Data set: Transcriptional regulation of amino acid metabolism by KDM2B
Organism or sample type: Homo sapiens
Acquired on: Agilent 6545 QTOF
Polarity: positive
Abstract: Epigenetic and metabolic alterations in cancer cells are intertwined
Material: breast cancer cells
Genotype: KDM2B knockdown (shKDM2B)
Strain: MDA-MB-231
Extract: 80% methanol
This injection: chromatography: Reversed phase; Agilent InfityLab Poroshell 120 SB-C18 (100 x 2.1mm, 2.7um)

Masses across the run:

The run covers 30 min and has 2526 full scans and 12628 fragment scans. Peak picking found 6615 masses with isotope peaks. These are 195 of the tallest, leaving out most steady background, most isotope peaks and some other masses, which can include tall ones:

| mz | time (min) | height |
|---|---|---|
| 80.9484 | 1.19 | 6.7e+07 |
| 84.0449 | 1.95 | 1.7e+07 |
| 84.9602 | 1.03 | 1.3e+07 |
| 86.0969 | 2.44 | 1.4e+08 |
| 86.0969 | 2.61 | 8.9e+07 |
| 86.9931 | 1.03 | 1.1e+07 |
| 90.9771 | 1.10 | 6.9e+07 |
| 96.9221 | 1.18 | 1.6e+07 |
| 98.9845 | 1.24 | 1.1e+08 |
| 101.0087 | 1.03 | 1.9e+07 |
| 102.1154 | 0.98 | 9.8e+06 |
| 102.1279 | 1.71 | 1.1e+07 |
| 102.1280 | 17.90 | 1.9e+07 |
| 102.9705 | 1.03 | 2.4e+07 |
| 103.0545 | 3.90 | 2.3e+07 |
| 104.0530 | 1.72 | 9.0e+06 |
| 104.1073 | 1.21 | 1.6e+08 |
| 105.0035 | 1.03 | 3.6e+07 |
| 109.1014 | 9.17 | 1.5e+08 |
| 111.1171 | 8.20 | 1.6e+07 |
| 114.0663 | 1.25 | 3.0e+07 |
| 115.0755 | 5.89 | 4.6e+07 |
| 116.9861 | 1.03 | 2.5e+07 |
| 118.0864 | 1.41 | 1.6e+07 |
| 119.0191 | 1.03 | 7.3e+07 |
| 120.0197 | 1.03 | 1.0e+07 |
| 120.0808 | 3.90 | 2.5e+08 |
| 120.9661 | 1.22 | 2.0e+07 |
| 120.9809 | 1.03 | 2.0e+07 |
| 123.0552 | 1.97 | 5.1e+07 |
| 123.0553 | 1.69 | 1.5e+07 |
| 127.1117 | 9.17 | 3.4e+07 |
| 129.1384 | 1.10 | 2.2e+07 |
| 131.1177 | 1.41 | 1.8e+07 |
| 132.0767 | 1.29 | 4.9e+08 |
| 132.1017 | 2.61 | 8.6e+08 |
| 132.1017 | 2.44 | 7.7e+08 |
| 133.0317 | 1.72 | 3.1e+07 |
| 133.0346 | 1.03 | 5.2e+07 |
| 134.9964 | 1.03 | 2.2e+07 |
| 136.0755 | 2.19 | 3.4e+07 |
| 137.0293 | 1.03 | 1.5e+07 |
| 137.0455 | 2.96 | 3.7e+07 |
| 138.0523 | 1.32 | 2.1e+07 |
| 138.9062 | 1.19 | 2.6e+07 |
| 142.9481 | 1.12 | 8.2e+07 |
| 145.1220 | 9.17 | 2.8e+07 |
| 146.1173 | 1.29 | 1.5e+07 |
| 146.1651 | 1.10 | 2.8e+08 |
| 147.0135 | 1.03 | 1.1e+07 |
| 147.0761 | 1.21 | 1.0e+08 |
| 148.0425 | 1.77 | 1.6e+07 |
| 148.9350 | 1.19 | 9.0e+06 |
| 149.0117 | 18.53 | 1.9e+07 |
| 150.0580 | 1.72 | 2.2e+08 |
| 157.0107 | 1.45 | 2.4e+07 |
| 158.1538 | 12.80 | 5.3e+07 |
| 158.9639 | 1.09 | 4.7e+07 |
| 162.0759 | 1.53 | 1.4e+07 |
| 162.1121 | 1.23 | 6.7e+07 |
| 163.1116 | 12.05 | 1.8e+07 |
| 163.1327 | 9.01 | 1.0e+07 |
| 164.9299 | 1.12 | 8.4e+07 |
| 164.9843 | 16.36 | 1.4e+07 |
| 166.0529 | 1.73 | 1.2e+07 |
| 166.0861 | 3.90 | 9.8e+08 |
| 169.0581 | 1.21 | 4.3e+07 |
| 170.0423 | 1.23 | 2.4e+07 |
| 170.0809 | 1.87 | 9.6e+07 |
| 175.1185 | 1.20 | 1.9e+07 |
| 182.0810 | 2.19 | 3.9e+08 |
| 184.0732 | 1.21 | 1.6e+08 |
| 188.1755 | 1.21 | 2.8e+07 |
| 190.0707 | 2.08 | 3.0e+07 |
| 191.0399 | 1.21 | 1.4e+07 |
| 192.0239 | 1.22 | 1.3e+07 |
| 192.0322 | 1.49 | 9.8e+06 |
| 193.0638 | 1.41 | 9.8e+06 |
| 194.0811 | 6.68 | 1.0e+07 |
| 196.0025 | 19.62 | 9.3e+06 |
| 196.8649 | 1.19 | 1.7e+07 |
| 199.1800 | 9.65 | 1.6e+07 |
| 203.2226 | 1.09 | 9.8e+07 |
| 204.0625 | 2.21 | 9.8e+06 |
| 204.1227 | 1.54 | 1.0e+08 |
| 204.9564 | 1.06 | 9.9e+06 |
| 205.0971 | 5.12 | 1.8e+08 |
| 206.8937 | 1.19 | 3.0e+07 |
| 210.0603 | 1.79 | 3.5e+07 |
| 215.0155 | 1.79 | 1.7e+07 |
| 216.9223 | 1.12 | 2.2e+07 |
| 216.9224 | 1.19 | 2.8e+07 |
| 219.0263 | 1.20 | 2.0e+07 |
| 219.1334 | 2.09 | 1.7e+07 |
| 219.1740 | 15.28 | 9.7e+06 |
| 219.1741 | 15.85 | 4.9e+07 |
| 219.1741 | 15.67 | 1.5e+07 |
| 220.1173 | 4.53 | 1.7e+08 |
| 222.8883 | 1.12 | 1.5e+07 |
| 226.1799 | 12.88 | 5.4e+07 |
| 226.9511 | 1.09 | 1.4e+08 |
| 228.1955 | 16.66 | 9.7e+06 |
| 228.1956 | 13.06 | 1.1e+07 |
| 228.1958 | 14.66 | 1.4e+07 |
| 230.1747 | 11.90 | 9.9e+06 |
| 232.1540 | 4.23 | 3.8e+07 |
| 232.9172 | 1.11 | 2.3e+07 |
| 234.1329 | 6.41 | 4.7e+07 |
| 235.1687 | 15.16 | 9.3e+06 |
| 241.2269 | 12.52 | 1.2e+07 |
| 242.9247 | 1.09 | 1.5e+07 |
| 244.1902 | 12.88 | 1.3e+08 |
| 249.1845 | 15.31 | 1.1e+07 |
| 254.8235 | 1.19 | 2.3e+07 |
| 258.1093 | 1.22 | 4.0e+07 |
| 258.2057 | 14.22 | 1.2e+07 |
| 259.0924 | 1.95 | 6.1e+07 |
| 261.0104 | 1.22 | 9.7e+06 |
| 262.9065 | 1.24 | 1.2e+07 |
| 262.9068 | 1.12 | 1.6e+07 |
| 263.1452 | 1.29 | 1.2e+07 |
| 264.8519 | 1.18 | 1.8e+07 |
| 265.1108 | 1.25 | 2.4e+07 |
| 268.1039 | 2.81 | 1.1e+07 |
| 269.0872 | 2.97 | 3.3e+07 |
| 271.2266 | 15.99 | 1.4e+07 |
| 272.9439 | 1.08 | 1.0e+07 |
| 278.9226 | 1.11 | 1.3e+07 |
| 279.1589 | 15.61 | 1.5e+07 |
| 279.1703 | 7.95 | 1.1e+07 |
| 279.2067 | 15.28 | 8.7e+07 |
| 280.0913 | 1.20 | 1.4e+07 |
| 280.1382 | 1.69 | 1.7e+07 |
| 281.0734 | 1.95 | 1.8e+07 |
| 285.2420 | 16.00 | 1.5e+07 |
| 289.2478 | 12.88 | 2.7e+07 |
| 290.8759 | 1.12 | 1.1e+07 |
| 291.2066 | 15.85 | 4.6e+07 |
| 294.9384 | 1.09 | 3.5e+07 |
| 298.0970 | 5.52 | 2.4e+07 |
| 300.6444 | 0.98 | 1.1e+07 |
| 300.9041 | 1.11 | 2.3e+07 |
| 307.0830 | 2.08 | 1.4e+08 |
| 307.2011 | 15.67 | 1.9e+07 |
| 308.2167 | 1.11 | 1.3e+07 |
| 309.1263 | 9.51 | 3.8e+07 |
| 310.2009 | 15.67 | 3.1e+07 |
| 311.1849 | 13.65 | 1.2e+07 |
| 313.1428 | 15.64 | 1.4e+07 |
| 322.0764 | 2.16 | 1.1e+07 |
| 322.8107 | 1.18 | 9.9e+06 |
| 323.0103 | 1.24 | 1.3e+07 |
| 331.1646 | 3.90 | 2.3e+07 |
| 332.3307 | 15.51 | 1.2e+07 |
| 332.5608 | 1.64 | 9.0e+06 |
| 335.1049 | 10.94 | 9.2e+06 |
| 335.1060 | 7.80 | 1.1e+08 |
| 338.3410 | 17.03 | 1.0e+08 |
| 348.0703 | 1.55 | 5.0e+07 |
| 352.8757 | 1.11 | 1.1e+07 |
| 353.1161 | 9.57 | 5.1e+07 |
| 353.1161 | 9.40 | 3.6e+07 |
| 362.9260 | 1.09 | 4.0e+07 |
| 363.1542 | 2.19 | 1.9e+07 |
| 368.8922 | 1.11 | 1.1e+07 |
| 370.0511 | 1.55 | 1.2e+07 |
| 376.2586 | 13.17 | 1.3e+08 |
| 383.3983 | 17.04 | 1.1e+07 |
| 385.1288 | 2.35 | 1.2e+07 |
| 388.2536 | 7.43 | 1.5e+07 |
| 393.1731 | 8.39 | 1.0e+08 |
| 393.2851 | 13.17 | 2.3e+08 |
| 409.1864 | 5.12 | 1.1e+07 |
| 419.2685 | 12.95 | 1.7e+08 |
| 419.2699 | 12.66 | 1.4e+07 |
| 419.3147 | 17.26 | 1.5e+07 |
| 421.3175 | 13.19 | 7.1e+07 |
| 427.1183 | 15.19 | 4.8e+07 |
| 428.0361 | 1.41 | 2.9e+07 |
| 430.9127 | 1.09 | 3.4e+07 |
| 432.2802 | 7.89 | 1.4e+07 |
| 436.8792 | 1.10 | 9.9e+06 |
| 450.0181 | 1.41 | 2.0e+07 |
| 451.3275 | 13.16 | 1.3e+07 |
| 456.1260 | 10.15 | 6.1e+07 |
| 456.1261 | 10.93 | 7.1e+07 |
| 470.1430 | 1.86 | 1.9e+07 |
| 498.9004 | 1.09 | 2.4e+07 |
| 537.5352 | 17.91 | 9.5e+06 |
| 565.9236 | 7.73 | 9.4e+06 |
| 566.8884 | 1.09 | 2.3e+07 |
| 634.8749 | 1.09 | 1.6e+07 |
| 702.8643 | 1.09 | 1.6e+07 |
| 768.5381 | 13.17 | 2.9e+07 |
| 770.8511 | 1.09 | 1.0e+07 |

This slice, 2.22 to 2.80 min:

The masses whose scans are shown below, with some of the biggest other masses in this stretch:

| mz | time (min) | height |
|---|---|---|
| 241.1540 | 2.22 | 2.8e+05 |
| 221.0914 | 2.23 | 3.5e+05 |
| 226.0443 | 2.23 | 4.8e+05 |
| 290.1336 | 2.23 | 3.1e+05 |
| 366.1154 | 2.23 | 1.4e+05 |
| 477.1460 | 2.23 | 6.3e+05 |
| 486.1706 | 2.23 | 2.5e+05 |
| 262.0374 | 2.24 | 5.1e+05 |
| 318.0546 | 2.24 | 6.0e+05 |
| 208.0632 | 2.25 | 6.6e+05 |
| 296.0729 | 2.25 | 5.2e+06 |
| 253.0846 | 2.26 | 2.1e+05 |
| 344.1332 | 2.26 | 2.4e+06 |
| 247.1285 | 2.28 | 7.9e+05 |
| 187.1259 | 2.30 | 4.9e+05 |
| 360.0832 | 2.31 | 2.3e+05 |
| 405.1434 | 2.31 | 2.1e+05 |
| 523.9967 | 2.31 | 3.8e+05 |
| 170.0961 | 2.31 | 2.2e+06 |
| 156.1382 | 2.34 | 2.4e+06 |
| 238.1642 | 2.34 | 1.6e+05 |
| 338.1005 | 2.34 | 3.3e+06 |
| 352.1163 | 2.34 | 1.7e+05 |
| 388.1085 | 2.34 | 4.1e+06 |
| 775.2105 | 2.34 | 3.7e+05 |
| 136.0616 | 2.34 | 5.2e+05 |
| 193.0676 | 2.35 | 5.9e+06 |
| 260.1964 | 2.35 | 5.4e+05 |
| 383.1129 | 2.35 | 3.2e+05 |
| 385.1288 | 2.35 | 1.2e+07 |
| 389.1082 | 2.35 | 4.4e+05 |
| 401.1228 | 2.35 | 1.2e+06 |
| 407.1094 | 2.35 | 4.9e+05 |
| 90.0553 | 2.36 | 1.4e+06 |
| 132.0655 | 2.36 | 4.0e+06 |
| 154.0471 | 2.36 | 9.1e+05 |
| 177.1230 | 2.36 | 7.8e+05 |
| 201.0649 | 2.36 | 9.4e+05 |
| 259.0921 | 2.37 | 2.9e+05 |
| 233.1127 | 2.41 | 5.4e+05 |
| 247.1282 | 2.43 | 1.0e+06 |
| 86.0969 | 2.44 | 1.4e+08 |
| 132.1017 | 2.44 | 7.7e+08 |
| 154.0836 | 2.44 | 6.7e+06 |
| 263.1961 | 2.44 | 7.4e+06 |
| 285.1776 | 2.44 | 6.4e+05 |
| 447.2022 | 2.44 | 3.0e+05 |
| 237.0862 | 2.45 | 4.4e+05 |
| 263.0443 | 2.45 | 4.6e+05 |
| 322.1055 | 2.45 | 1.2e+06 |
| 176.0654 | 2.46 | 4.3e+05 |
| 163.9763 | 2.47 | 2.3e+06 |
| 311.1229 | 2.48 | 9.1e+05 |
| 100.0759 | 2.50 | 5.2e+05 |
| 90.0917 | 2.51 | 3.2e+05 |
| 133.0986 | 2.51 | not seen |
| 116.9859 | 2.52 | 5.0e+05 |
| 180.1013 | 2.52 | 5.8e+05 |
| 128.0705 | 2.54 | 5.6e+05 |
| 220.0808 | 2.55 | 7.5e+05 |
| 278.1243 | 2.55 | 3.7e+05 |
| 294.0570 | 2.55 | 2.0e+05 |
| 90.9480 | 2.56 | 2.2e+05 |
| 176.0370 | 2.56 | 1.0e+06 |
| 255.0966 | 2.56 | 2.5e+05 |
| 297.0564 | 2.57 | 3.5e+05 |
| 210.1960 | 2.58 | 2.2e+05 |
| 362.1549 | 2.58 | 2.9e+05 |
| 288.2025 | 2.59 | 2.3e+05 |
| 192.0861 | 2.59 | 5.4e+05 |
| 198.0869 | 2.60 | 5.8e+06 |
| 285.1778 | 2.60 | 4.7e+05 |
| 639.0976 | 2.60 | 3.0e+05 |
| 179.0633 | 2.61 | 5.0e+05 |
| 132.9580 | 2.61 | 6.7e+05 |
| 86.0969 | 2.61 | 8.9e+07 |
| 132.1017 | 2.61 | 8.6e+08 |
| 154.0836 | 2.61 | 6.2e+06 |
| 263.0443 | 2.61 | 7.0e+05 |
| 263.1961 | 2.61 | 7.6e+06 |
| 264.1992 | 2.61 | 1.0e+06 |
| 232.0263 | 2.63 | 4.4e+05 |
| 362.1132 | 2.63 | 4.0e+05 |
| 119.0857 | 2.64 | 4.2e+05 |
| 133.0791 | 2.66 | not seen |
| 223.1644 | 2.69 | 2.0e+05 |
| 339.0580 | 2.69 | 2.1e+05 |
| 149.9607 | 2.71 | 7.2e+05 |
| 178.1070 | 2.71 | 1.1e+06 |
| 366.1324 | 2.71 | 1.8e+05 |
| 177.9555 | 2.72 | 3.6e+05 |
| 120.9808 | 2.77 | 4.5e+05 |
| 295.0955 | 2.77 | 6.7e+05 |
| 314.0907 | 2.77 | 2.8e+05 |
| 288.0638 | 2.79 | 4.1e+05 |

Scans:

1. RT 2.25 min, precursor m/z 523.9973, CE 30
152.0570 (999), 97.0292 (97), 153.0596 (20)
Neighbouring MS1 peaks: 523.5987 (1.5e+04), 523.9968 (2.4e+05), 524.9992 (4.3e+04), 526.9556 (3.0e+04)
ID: [M+H]+ of C10H16N5O14P3; probably Guanosine triphosphate, Nc1nc2c(ncn2C2OC(COP(=O)(O)OP(=O)(O)OP(=O)(O)O)C(O)C2O)c(=O)[nH]1 or a near isomer.
Peak formulas, by exact mass:
- 97.0292 = C5H5O2+
- 152.0570 = C5H6N5O+
Candidates for C10H16N5O14P3 [M+H]+, with the chance of each:
- 34% Guanosine triphosphate, Nc1nc2c(ncn2C2OC(COP(=O)(O)OP(=O)(O)OP(=O)(O)O)C(O)C2O)c(=O)[nH]1
- 7% 8-hydroxy-ATP, Nc1ncnc2c1nc(O)n2C1OC(COP(=O)(O)OP(=O)(O)OP(=O)(O)O)C(O)C1O
- 6% Nc1ncnc2c1N1OC1N2C1OC(COP(=O)(O)OP(=O)(O)OP(=O)(O)O)C(O)C1O
- 4% N=c1nc(O)c2ncn(C3OC(COP(=O)(O)OP(=O)(O)O)C(OP(=O)(O)O)C3O)c2[nH]1
- 49% something else

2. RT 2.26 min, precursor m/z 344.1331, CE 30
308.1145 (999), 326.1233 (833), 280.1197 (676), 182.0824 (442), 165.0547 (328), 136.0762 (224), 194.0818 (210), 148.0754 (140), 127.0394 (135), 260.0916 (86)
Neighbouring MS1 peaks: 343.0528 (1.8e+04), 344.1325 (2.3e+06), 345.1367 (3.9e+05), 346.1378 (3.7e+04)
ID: Ion C15H22NO8+, likely [M+H]+ of C15H21NO8; structure open. Class: Carboxylic acids and derivatives.
Peak formulas, by exact mass:
- 127.0394 = C6H7O3+
- 136.0762 = C8H10NO+
- 148.0754 = C9H10NO+
- 165.0547 = C9H9O3+
- 182.0824 = C9H12NO3+
- 194.0818 = C10H12NO3+
- 260.0916 = C14H14NO4+
- 280.1197 = C14H18NO5+ loss of CH2O2 + H2O
- 308.1145 = C15H18NO6+ loss of 2 H2O
Candidates for C15H21NO8 [M+H]+, with the chance of each:
- 18% N-(1-deoxy-fructopyranos-1-yl)-tyrosine betaine, O=C(O)C(Cc1ccc(O)cc1)NCC1(O)OCC(O)C(O)C1O
- 17% N-Fructosyl tyrosine, O=C(O)C(Cc1ccc(O)cc1)NCC1(O)OC(CO)C(O)C1O
- 3% O=C(O)C(Cc1ccc(O)cc1)NCC(=O)C(O)C(O)C(O)CO
- 62% something else

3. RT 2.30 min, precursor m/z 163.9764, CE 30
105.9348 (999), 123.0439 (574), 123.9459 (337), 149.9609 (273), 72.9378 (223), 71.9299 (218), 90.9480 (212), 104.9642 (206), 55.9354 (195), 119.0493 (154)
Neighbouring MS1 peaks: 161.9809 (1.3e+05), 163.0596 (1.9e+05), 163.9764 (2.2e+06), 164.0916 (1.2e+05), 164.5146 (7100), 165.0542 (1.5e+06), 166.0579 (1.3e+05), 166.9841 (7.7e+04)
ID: Likely inorganic or metal-containing ion.

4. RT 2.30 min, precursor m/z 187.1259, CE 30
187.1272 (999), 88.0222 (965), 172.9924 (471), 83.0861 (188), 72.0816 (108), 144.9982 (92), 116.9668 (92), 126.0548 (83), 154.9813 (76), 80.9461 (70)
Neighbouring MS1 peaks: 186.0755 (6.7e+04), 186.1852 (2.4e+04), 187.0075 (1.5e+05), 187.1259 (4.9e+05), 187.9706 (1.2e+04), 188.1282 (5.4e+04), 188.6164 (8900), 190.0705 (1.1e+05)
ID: Ion C9H19N2S+, likely [M+H]+ of C9H18N2S; structure open.
Peak formulas, by exact mass:
- 72.0816 = C4H10N+
- 83.0861 = C6H11+
- 88.0222 = C3H6NS+ loss of C6H13N
- 187.1272 = C9H19N2S+ precursor
Candidates for C9H18N2S [M+H]+, with the chance of each:
- 35% 3-cyclohexyl-1,1-dimethylthiourea, CN(C)C(=S)NC1CCCCC1
- 65% something else

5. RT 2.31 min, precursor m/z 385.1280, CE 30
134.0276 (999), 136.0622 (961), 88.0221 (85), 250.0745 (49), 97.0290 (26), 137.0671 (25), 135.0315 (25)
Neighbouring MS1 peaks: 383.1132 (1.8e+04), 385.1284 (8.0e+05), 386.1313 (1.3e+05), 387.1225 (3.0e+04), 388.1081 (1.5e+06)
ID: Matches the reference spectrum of S-adenosylhomocysteine. Formula C14H20N6O5S, ion [M+H]+, structure Nc1ncnc2c1ncn2C1OC(CSCCC(N)C(=O)O)C(O)C1O.
Peak formulas, by exact mass:
- 88.0221 = C3H6NS+
- 97.0290 = C5H5O2+
- 134.0276 = C4H8NO2S+ (piece *SCCC(N)C(=O)O)
- 136.0622 = C5H6N5+ protonated adenine
- 250.0745 = C9H16NO5S+ (piece *C1OC(CSCCC(N)C(=O)O)C(O)C1O)

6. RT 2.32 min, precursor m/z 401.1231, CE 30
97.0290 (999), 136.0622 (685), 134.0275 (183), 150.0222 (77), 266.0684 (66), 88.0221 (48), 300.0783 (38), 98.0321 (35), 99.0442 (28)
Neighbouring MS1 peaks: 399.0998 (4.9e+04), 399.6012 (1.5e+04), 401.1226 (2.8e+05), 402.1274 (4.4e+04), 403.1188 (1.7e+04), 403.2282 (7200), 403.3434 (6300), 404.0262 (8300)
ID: Tentatively Nc1ncnc2c1ncn2C1OC(CS(=O)CCC(N)C(=O)O)C(O)C1O (C14H20N6O6S, [M+H]+). Class: 5'-deoxyribonucleosides.
Peak formulas, by exact mass:
- 88.0221 = C3H6NS+
- 97.0290 = C5H5O2+
- 134.0275 = C4H8NO2S+
- 136.0622 = C5H6N5+
- 150.0222 = C4H8NO3S+
- 266.0684 = C13H8N5O2+
Candidates for C14H20N6O6S [M+H]+, with the chance of each:
- 64% Nc1ncnc2c1ncn2C1OC(CS(=O)CCC(N)C(=O)O)C(O)C1O
- 36% something else

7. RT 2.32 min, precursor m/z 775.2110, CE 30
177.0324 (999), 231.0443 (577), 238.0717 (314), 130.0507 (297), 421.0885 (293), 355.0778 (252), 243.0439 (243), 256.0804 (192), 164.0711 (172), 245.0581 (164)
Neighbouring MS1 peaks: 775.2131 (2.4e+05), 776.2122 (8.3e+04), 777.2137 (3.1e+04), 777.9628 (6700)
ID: Small ions: 130.0507 C5H8NO3+. Formula: undetermined. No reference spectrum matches.

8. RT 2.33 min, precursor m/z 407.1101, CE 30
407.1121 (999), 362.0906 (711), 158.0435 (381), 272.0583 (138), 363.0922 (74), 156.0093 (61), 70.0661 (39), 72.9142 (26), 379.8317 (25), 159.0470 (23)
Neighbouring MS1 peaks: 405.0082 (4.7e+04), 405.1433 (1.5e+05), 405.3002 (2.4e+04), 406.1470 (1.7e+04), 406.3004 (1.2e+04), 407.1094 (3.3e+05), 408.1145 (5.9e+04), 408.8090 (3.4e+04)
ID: Comes out with scan 5, and the two masses fit one molecule, C14H20N6O5S, as [M+H]+ there and [M+Na]+ here. Likely S-adenosylhomocysteine, Nc1ncnc2c1ncn2C1OC(CSCCC(N)C(=O)O)C(O)C1O (C14H20N6O5S, [M+Na]+). Class: 5'-deoxyribonucleosides.
Peak formulas, by exact mass:
- 70.0661 = C4H8N+
- 272.0583 = C10H11N5NaOS+
- 362.0906 = C13H17N5NaO4S+ loss of CH3NO
- 407.1121 = C14H20N6NaO5S+ precursor
Candidates for C14H20N6O5S [M+Na]+, with the chance of each:
- 85% S-adenosylhomocysteine, Nc1ncnc2c1ncn2C1OC(CSCCC(N)C(=O)O)C(O)C1O
- 5% Nc1ccnc2c1nnn2C1OC(CSCCC(N)C(=O)O)C(O)C1O
- 10% something else

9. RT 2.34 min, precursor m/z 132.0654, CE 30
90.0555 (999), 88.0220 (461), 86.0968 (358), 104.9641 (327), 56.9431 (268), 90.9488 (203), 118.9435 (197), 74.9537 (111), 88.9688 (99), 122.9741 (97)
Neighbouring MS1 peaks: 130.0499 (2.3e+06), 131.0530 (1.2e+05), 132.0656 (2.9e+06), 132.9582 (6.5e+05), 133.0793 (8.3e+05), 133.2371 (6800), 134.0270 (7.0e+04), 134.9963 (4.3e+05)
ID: Ion C5H10NO3+, likely [M+H]+ of C5H9NO3; structure open. Some main peaks are unassigned, so the spectrum may be mixed.

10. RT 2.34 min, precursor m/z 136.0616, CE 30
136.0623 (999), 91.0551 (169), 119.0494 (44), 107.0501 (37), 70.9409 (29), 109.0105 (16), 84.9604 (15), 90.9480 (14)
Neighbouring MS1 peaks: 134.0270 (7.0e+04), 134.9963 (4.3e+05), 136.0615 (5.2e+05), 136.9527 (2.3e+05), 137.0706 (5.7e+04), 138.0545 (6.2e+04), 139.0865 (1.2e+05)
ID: The ion is C5H6N5+.

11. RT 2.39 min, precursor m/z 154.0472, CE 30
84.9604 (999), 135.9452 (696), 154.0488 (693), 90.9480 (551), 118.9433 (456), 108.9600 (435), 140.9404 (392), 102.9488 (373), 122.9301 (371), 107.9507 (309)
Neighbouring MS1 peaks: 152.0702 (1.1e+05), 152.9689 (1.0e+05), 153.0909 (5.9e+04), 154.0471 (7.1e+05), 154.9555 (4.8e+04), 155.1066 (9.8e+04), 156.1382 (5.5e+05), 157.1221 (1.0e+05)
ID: Elutes with scan 9, and the two masses fit one molecule, C5H9NO3, as [M+H]+ there and [M+Na]+ here. The ion is then C5H9NNaO3+.

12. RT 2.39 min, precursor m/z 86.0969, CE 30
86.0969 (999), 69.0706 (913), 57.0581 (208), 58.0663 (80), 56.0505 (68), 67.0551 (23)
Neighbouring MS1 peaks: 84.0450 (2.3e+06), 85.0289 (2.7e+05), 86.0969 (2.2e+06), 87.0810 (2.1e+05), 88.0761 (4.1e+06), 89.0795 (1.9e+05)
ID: Neutral losses: NH3 to 69.0706. Small ions: 69.0706 C5H9+. Formula: undetermined. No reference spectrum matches.

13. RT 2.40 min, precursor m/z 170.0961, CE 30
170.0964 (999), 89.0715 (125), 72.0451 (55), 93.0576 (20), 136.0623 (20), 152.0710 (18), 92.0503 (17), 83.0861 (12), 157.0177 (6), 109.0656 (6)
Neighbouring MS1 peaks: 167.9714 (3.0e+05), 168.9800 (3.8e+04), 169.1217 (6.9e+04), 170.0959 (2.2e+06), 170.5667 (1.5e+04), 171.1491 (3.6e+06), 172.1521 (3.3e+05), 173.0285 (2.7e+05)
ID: The ion is C12H12N+.

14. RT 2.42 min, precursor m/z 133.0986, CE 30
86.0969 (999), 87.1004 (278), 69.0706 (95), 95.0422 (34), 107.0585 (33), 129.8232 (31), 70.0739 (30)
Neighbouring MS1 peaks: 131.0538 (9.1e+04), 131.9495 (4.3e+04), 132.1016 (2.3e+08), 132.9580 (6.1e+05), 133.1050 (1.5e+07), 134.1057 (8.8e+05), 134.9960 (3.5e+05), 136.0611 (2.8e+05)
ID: Small ions: 86.0969 C5H12N+, 69.0706 C5H9+. Formula: undetermined. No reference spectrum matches.

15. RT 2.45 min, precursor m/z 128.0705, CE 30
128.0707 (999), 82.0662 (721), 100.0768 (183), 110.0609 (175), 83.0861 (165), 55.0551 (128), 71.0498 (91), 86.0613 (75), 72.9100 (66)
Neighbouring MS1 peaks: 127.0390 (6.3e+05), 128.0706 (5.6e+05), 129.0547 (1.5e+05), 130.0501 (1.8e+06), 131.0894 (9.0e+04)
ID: The ion is C6H10NO2+. This scan alone may not settle the call.
Peak formulas, by exact mass:
- 55.0551 = C4H7+ loss of C2H3NO2
- 71.0498 = C4H7O+ loss of C2H3NO
- 82.0662 = C5H8N+ loss of CH2O2
- 86.0613 = C4H8NO+ loss of C2H2O
- 100.0768 = C5H10NO+ loss of CO
- 110.0609 = C6H8NO+ loss of H2O
- 128.0707 = C6H10NO2+ precursor

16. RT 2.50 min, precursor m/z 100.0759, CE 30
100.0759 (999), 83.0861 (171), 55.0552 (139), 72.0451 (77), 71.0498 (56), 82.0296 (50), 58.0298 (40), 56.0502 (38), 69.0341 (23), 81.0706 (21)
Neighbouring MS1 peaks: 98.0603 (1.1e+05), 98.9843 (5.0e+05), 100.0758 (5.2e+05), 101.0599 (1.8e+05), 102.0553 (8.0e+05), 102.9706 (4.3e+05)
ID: Best ion formula, uncertain: C5H10NO+.
Peak formulas, by exact mass:
- 55.0552 = C4H7+ loss of CH3NO
- 56.0502 = C3H6N+ loss of C2H4O
- 58.0298 = C2H4NO+ loss of C3H6
- 69.0341 = C4H5O+ loss of CH5N
- 71.0498 = C4H7O+ loss of CH3N
- 72.0451 = C3H6NO+ loss of C2H4
- 100.0759 = C5H10NO+ precursor

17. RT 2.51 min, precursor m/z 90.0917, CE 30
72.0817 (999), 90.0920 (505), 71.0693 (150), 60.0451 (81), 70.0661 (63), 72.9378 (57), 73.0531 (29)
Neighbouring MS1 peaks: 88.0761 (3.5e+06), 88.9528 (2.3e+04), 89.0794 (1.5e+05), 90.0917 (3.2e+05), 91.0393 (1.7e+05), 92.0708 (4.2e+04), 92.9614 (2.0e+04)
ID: Ion C4H12NO+, likely [M+H]+ of C4H11NO; structure open.
Peak formulas, by exact mass:
- 60.0451 = C2H6NO+ loss of C2H6
- 72.0817 = C4H10N+ loss of H2O
- 90.0920 = C4H12NO+ precursor
Candidates for C4H11NO [M+H]+, with the chance of each:
- 29% Dimethylethanolamine, CN(C)CCO
- 4% 2-(ethylamino)ethanol, CCNCCO
- 67% something else

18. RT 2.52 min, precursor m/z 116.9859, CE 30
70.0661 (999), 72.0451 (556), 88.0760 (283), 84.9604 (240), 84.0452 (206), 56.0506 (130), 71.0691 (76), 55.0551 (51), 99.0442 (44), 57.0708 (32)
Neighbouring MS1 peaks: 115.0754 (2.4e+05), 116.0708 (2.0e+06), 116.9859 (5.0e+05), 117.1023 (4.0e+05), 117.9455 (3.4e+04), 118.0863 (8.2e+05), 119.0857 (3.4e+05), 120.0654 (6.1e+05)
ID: Neutral losses: CH4O to 84.9604. Formula: undetermined. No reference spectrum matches.

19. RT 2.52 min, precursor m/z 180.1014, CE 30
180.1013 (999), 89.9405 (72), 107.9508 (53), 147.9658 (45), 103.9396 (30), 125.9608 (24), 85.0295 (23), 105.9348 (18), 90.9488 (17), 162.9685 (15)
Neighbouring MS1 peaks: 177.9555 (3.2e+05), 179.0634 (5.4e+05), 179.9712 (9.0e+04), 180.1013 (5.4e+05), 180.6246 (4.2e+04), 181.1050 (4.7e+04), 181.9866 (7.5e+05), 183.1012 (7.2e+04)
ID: Formula: undetermined. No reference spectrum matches.

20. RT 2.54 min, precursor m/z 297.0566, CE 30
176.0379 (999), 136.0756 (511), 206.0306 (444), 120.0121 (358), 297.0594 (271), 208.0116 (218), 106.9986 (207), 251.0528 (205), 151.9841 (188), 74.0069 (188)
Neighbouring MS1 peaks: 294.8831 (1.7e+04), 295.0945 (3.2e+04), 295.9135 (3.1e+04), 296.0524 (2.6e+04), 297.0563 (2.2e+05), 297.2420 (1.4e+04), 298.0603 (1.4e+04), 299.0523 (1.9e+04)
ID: Ion C9H17N2O5S2+, likely [M+H]+ of C9H16N2O5S2; structure open.
Peak formulas, by exact mass:
- 74.0069 = C2H4NS+
- 120.0121 = C3H6NO2S+
- 136.0756 = C8H10NO+
- 151.9841 = C3H6NO2S2+
- 176.0379 = C6H10NO3S+
- 206.0306 = C7H12NO2S2+ loss of C2H5NO3
- 251.0528 = C8H15N2O3S2+ loss of CH2O2
- 297.0594 = C9H17N2O5S2+ precursor

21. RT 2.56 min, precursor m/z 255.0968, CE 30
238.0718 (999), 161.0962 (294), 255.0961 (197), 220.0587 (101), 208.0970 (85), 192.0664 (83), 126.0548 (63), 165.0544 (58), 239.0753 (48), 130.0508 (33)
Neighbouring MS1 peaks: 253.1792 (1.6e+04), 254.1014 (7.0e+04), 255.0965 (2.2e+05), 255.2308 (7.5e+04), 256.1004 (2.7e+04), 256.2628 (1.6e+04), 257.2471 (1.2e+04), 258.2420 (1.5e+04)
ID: The ion is C11H15N2O5+.
Peak formulas, by exact mass:
- 126.0548 = C6H8NO2+
- 165.0544 = C9H9O3+ loss of C2H6N2O2
- 192.0664 = C10H10NO3+ loss of CH5NO2
- 238.0718 = C11H12NO5+ loss of NH3
- 255.0961 = C11H15N2O5+ precursor

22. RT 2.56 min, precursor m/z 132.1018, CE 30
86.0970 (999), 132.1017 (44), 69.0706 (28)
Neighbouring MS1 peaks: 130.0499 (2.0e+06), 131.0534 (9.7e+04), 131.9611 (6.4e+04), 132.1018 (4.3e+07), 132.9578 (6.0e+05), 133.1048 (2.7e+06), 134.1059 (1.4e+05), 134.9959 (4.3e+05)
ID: Tentatively Leucine, CC(C)CC(N)C(=O)O or a related isomer (C6H13NO2, [M+H]+). Class: Carboxylic acids and derivatives.
Peak formulas, by exact mass:
- 86.0970 = C5H12N+ loss of CH2O2
- 132.1017 = C6H14NO2+ precursor

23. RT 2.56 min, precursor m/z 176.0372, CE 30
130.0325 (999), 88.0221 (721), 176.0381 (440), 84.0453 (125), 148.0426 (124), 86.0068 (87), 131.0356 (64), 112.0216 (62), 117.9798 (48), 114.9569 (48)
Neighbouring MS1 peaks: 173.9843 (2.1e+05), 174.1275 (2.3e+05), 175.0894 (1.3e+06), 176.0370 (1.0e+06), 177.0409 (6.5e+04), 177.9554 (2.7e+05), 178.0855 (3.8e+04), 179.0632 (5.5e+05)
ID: Ion C6H10NO3S+, likely [M+H]+ of C6H9NO3S; structure open.
Peak formulas, by exact mass:
- 84.0453 = C4H6NO+ loss of C2H4O2S
- 86.0068 = C3H4NS+ loss of C3H6O3
- 88.0221 = C3H6NS+ loss of C3H4O3
- 112.0216 = C5H6NS+ loss of CH2O2 + H2O
- 130.0325 = C5H8NOS+ loss of CH2O2
- 148.0426 = C5H10NO2S+ loss of CO
- 176.0381 = C6H10NO3S+ precursor
Candidates for C6H9NO3S [M+H]+, with the chance of each:
- 33% 2-acetyl-1,3-thiazolidine-4-carboxylic acid, CC(=O)C1NC(C(=O)O)CS1
- 67% something else

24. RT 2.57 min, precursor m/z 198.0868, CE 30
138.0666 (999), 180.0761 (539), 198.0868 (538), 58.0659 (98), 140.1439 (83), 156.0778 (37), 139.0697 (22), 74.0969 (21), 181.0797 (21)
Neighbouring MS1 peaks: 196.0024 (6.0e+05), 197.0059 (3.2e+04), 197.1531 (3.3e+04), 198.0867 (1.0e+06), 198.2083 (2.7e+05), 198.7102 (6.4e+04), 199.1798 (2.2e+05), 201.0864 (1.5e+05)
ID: Ion C8H12N3O3+, likely [M+H]+ of C8H11N3O3; structure open.
Peak formulas, by exact mass:
- 58.0659 = C3H8N+
- 138.0666 = C6H8N3O+ loss of C2H4O2
- 198.0868 = C8H12N3O3+ precursor
Candidates for C8H11N3O3 [M+H]+, with the chance of each:
- 49% 3-(2-acetamido-1H-imidazol-5-yl)propanoic acid, CC(=O)Nc1ncc(CCC(=O)O)[nH]1
- 51% something else

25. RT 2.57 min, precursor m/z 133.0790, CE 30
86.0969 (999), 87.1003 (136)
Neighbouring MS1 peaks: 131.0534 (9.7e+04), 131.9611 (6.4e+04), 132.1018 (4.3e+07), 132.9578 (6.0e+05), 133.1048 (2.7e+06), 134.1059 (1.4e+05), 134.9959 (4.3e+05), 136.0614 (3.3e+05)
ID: Best ion formula, uncertain: C5H13N2S+.
Peak formulas, by exact mass:
- 86.0969 = C5H12N+ loss of HNS

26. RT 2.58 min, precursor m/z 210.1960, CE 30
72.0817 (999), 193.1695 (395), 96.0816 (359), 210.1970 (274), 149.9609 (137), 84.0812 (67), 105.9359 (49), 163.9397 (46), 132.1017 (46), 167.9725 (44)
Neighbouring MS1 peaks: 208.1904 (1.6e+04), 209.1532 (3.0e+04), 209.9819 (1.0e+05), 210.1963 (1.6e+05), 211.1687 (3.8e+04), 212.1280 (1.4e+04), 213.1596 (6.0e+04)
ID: Ion C12H24N3+, likely [M+H]+ of C12H23N3; structure open.
Peak formulas, by exact mass:
- 72.0817 = C4H10N+
- 84.0812 = C5H10N+
- 96.0816 = C6H10N+
- 210.1970 = C12H24N3+ precursor

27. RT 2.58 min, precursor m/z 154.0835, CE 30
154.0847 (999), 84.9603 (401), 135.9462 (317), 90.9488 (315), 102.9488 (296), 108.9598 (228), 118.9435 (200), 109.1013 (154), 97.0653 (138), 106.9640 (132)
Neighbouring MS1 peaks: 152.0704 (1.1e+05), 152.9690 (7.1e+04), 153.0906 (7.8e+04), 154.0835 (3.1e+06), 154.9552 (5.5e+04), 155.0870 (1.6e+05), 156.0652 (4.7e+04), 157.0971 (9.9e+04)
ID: Comes out with scan 22, and the two masses fit one molecule, C6H13NO2, as [M+H]+ there and [M+Na]+ here. So this ion is probably C6H13NNaO2+.

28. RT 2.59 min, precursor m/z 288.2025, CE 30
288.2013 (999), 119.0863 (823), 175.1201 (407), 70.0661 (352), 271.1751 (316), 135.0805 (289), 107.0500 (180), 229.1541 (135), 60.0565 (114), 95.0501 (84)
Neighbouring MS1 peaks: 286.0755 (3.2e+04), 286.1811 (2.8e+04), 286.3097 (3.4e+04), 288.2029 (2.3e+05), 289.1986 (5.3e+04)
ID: Formula: undetermined. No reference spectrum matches.

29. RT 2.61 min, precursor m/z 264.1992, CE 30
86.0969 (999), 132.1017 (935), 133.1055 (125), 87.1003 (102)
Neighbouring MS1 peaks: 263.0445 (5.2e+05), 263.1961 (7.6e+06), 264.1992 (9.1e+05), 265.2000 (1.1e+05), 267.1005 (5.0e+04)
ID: The ion is C12H27N2O4+. What was isolated is the M+1 isotope of that ion.

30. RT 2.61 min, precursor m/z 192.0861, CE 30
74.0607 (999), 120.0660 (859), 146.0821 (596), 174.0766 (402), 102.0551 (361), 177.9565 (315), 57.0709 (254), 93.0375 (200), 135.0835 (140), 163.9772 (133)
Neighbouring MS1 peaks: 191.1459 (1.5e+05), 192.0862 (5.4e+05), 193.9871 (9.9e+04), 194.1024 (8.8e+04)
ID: Ion C7H14NO5+, likely [M+H]+ of C7H13NO5; structure open. Class: Carboxylic acids and derivatives.
Peak formulas, by exact mass:
- 57.0709 = C4H9+
- 74.0607 = C3H8NO+
- 102.0551 = C4H8NO2+ loss of C3H6O3
- 120.0660 = C4H10NO3+ loss of C3H4O2
- 146.0821 = C6H12NO3+ loss of CH2O2
- 174.0766 = C7H12NO4+ loss of H2O
Candidates for C7H13NO5 [M+H]+, with the chance of each:
- 17% N-lactoylthreonine, CC(O)C(=O)NC(C(=O)O)C(C)O
- 83% something else

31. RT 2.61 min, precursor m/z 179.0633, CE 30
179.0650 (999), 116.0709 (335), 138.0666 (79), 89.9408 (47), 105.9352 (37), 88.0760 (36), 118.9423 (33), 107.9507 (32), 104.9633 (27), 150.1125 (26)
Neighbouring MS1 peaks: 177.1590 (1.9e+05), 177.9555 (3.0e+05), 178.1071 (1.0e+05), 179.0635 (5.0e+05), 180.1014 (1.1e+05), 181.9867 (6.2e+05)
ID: Likely inorganic or metal-containing ion. This scan alone may not settle the call.

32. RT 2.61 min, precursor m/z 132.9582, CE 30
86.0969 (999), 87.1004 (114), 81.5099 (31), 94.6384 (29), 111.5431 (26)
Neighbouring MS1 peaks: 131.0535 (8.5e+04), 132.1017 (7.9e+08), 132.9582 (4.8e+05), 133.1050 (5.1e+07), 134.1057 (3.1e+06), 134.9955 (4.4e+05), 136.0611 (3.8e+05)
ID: Likely inorganic or metal-containing ion. This scan alone may not settle the call. The spectrum may be mixed.

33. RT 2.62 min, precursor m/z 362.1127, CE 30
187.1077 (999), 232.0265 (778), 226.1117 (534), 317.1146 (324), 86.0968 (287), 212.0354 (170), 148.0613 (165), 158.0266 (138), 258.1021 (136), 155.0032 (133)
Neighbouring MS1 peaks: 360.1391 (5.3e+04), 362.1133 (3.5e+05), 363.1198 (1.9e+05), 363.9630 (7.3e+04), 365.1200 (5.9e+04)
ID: Small ions: 148.0613 C5H10NO4+, 86.0968 C5H12N+. Formula: undetermined. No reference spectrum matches.

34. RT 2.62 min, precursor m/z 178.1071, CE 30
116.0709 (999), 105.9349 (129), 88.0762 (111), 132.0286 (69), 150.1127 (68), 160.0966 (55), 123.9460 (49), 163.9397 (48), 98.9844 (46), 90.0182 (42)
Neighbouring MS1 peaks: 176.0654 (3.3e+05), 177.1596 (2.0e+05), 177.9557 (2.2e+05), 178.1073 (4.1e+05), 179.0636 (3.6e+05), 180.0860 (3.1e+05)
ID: The ion is C7H16NO4+. May be an in-source fragment.
Peak formulas, by exact mass:
- 88.0762 = C4H10NO+ loss of C3H6O3
- 90.0182 = C2H4NO3+ loss of C5H12O
- 116.0709 = C5H10NO2+ loss of C2H6O2
- 150.1127 = C6H16NO3+ loss of CO
- 160.0966 = C7H14NO3+ loss of H2O

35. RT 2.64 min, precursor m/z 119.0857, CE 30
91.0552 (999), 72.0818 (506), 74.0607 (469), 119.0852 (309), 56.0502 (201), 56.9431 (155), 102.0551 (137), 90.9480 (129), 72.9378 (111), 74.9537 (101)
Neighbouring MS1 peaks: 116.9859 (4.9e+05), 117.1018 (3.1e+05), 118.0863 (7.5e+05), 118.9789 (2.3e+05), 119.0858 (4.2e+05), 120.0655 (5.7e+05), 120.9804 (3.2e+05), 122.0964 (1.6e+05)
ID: The ion is C9H11+. May be an in-source fragment. Some main peaks are unassigned, so the spectrum may be mixed.

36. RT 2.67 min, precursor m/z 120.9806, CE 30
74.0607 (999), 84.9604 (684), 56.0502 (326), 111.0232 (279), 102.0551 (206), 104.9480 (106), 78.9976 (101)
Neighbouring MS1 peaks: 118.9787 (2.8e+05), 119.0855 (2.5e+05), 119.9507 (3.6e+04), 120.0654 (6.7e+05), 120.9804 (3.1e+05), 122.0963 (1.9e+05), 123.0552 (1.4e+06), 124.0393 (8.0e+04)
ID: Neutral losses: 2 H2O to 84.9604. Formula: undetermined. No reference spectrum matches.

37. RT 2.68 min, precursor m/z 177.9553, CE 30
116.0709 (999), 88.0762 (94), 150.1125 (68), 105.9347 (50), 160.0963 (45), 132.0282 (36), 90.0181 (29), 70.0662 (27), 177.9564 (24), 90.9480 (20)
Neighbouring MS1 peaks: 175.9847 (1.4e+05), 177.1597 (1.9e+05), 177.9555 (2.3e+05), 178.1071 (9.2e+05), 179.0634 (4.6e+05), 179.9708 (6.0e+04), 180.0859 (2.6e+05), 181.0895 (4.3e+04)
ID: Reads as iron adduct ion (FeC4H5NO2Na+). This scan alone may not settle the call. The spectrum may be mixed.

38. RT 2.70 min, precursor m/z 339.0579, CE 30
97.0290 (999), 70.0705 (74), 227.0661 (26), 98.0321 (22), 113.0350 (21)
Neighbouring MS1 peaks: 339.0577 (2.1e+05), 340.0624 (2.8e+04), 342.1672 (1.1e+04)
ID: Ion C10H16N2O9P+, likely [M+H]+ of C10H15N2O9P; structure open.
Peak formulas, by exact mass:
- 97.0290 = C5H5O2+
Candidates for C10H15N2O9P [M+H]+, with the chance of each:
- 49% COP(=O)(O)OCC1OC(n2ccc(=O)[nH]c2=O)C(O)C1O
- 51% something else

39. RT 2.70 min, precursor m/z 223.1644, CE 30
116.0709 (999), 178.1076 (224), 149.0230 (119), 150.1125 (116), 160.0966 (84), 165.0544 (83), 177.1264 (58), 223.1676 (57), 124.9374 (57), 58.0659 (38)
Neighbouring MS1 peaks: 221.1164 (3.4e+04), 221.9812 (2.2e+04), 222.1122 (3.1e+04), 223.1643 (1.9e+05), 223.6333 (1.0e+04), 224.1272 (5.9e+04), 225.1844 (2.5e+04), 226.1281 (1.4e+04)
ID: Ion C9H23N2O4+, likely [M+NH4]+ of C9H19NO4; structure open.
Peak formulas, by exact mass:
- 116.0709 = C5H10NO2+
- 150.1125 = C6H16NO3+ loss of C3H7NO
- 160.0966 = C7H14NO3+
- 178.1076 = C7H16NO4+ loss of C2H7N
- 223.1676 = C9H23N2O4+ precursor
Candidates for C9H19NO4 [M+NH4]+, with the chance of each:
- 14% CCOCCOCCOC(=O)N(C)C (in silico)
- 86% something else

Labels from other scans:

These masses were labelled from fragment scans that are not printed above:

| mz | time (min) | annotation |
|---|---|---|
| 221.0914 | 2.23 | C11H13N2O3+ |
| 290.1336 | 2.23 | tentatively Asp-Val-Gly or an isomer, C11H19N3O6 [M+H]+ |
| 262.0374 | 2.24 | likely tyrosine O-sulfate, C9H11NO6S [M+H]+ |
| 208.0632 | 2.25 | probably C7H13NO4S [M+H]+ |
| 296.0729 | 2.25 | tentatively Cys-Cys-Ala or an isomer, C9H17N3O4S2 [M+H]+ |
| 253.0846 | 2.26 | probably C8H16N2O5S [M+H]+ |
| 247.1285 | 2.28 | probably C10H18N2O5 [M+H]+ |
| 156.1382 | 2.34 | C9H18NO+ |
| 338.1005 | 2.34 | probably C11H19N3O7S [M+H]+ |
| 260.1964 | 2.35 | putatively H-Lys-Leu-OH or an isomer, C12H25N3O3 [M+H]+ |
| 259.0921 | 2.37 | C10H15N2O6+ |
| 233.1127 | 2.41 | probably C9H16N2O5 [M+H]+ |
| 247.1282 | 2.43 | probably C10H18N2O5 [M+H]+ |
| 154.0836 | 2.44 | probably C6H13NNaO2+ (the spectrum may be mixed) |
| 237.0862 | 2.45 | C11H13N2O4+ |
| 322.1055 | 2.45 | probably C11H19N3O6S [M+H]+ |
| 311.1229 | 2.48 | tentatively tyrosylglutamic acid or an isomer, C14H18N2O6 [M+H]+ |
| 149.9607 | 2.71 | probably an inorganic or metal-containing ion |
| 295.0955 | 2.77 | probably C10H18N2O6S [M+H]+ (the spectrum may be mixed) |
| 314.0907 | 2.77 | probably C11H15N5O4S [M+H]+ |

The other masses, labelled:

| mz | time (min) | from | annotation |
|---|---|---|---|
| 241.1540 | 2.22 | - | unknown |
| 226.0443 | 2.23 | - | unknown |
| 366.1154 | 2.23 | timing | probably [M+Na]+ of the molecule that gives 344.1332 (C15H21NO8) |
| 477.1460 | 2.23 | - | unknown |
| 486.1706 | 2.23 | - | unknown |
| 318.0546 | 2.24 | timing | probably [M+Na]+ of the molecule that gives 296.0729 (tentatively Cys-Cys-Ala or an isomer) |
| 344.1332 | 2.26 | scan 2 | probably C15H21NO8 [M+H]+ |
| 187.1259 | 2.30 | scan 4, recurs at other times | probably C9H18N2S [M+H]+ (perhaps background, or a peak's tail) |
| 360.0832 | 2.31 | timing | probably [M+Na]+ of the molecule that gives 338.1005 (C11H19N3O7S) |
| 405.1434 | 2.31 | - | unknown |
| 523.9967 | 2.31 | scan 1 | likely Guanosine triphosphate or an isomer, C10H16N5O14P3 [M+H]+ |
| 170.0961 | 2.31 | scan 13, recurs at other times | probably C12H12N+ (perhaps background, or a peak's tail) |
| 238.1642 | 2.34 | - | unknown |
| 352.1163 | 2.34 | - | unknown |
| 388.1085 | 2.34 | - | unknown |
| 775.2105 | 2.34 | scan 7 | unknown |
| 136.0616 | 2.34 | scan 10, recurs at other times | probably C5H6N5+ (perhaps background, or a peak's tail) |
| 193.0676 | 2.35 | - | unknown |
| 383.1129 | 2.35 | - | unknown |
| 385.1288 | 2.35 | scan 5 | putatively S-adenosylhomocysteine, C14H20N6O5S [M+H]+ |
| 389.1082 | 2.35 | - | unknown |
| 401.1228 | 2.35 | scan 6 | tentatively Nc1ncnc2c1ncn2C1OC(CS(=O)CCC(N)C(=O)O)C(O)C1O, C14H20N6O6S [M+H]+ |
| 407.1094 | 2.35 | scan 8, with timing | probably [M+Na]+ of the molecule that gives 385.1288 (putatively S-adenosylhomocysteine) |
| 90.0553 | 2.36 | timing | probably an in-source fragment of the molecule that gives 132.0655 (C5H9NO3) |
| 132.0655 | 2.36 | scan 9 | probably C5H9NO3 [M+H]+ (the spectrum may be mixed) |
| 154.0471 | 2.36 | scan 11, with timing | probably [M+Na]+ of the molecule that gives 132.0655 (C5H9NO3) |
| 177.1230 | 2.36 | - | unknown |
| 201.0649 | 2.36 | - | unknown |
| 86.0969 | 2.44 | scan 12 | unknown |
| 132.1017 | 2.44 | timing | probably [M+H]+ of the molecule that gives 154.0836 (C6H13NO2) |
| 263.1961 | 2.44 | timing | probably [2M+H]+ of the molecule that gives 154.0836 (C6H13NO2) |
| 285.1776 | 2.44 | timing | probably [2M+Na]+ of the molecule that gives 154.0836 (C6H13NO2) |
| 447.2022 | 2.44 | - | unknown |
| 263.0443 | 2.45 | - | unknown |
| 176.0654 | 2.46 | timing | probably [M+2Na-H]+ of the molecule that gives 154.0836 (C6H13NO2) |
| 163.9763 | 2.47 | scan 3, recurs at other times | probably an inorganic or metal-containing ion (perhaps background, or a peak's tail) |
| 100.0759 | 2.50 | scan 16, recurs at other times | tentatively C5H10NO+ (perhaps background, or a peak's tail) |
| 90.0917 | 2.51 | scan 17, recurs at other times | probably C4H11NO [M+H]+ (perhaps background, or a peak's tail) |
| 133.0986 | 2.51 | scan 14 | unknown |
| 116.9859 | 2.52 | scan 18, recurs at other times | unknown (perhaps background, or a peak's tail) |
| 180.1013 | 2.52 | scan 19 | unknown |
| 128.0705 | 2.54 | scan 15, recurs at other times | probably C6H10NO2+ (perhaps background, or a peak's tail) |
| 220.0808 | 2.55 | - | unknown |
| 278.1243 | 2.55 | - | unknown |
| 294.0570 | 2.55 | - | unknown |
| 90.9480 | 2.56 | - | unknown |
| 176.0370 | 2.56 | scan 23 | probably C6H9NO3S [M+H]+ |
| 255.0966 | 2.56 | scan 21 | C11H15N2O5+ |
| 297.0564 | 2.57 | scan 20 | probably C9H16N2O5S2 [M+H]+ |
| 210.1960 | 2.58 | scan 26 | probably C12H23N3 [M+H]+ |
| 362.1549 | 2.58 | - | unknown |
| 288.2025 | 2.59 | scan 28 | unknown |
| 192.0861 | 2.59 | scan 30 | probably C7H13NO5 [M+H]+ |
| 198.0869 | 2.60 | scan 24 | probably C8H11N3O3 [M+H]+ |
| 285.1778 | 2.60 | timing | probably [2M+Na]+ of the molecule that gives 132.1017 (tentatively Leucine or an isomer) |
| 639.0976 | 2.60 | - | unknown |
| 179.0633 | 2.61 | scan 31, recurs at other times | probably an inorganic or metal-containing ion (perhaps background, or a peak's tail) |
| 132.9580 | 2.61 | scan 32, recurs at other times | probably an inorganic or metal-containing ion (perhaps background, or a peak's tail) |
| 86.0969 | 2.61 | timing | probably an in-source fragment of the molecule that gives 132.1017 (tentatively Leucine or an isomer) |
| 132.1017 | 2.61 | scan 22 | tentatively Leucine or an isomer, C6H13NO2 [M+H]+ |
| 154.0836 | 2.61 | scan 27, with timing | probably [M+Na]+ of the molecule that gives 132.1017 (tentatively Leucine or an isomer) |
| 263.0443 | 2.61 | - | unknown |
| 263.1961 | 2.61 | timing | probably [2M+H]+ of the molecule that gives 132.1017 (tentatively Leucine or an isomer) |
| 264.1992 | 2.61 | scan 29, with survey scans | probably an isotope peak of 263.1961 |
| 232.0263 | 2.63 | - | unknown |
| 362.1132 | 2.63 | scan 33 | unknown |
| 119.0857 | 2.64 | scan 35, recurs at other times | probably C9H11+ (the spectrum may be mixed) (perhaps background, or a peak's tail) |
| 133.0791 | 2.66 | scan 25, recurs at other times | tentatively C5H13N2S+ (not in the survey scan, so doubtful) (perhaps background, or a peak's tail) |
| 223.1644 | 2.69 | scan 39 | probably C9H19NO4 [M+NH4]+ |
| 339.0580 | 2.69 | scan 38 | probably C10H15N2O9P [M+H]+ |
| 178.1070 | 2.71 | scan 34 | probably C7H16NO4+ |
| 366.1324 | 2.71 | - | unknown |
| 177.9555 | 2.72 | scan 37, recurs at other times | probably an iron adduct ion (perhaps background, or a peak's tail) |
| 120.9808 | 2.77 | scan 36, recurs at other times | unknown (perhaps background, or a peak's tail) |
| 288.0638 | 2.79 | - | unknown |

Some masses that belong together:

- At 2.25 min, 2 masses probably come from one molecule, tentatively Cys-Cys-Ala or an isomer (C9H17N3O4S2): 296.0729 [M+H]+ and 318.0546 [M+Na]+.
- At 2.26 min, 2 masses probably come from one molecule, C15H21NO8: 344.1332 [M+H]+ and 366.1154 [M+Na]+.
- At 2.34 min, 2 masses probably come from one molecule, C11H19N3O7S: 338.1005 [M+H]+ and 360.0832 [M+Na]+.
- At 2.35 min, 2 masses probably come from one molecule, putatively S-adenosylhomocysteine (C14H20N6O5S): 385.1288 [M+H]+ and 407.1094 [M+Na]+.
- At 2.36 min, 3 masses probably come from one molecule, C5H9NO3: 132.0655 [M+H]+, 154.0471 [M+Na]+ and 90.0553 fragment.
- At 2.44 min, 5 masses probably come from one molecule, C6H13NO2: 154.0836 [M+Na]+, 132.1017 [M+H]+, 176.0654 [M+2Na-H]+, 263.1961 [2M+H]+ and 285.1776 [2M+Na]+.
- At 2.61 min, 5 masses probably come from one molecule, tentatively Leucine or an isomer (C6H13NO2): 132.1017 [M+H]+, 154.0836 [M+Na]+, 263.1961 [2M+H]+, 285.1778 [2M+Na]+ and 86.0969 fragment.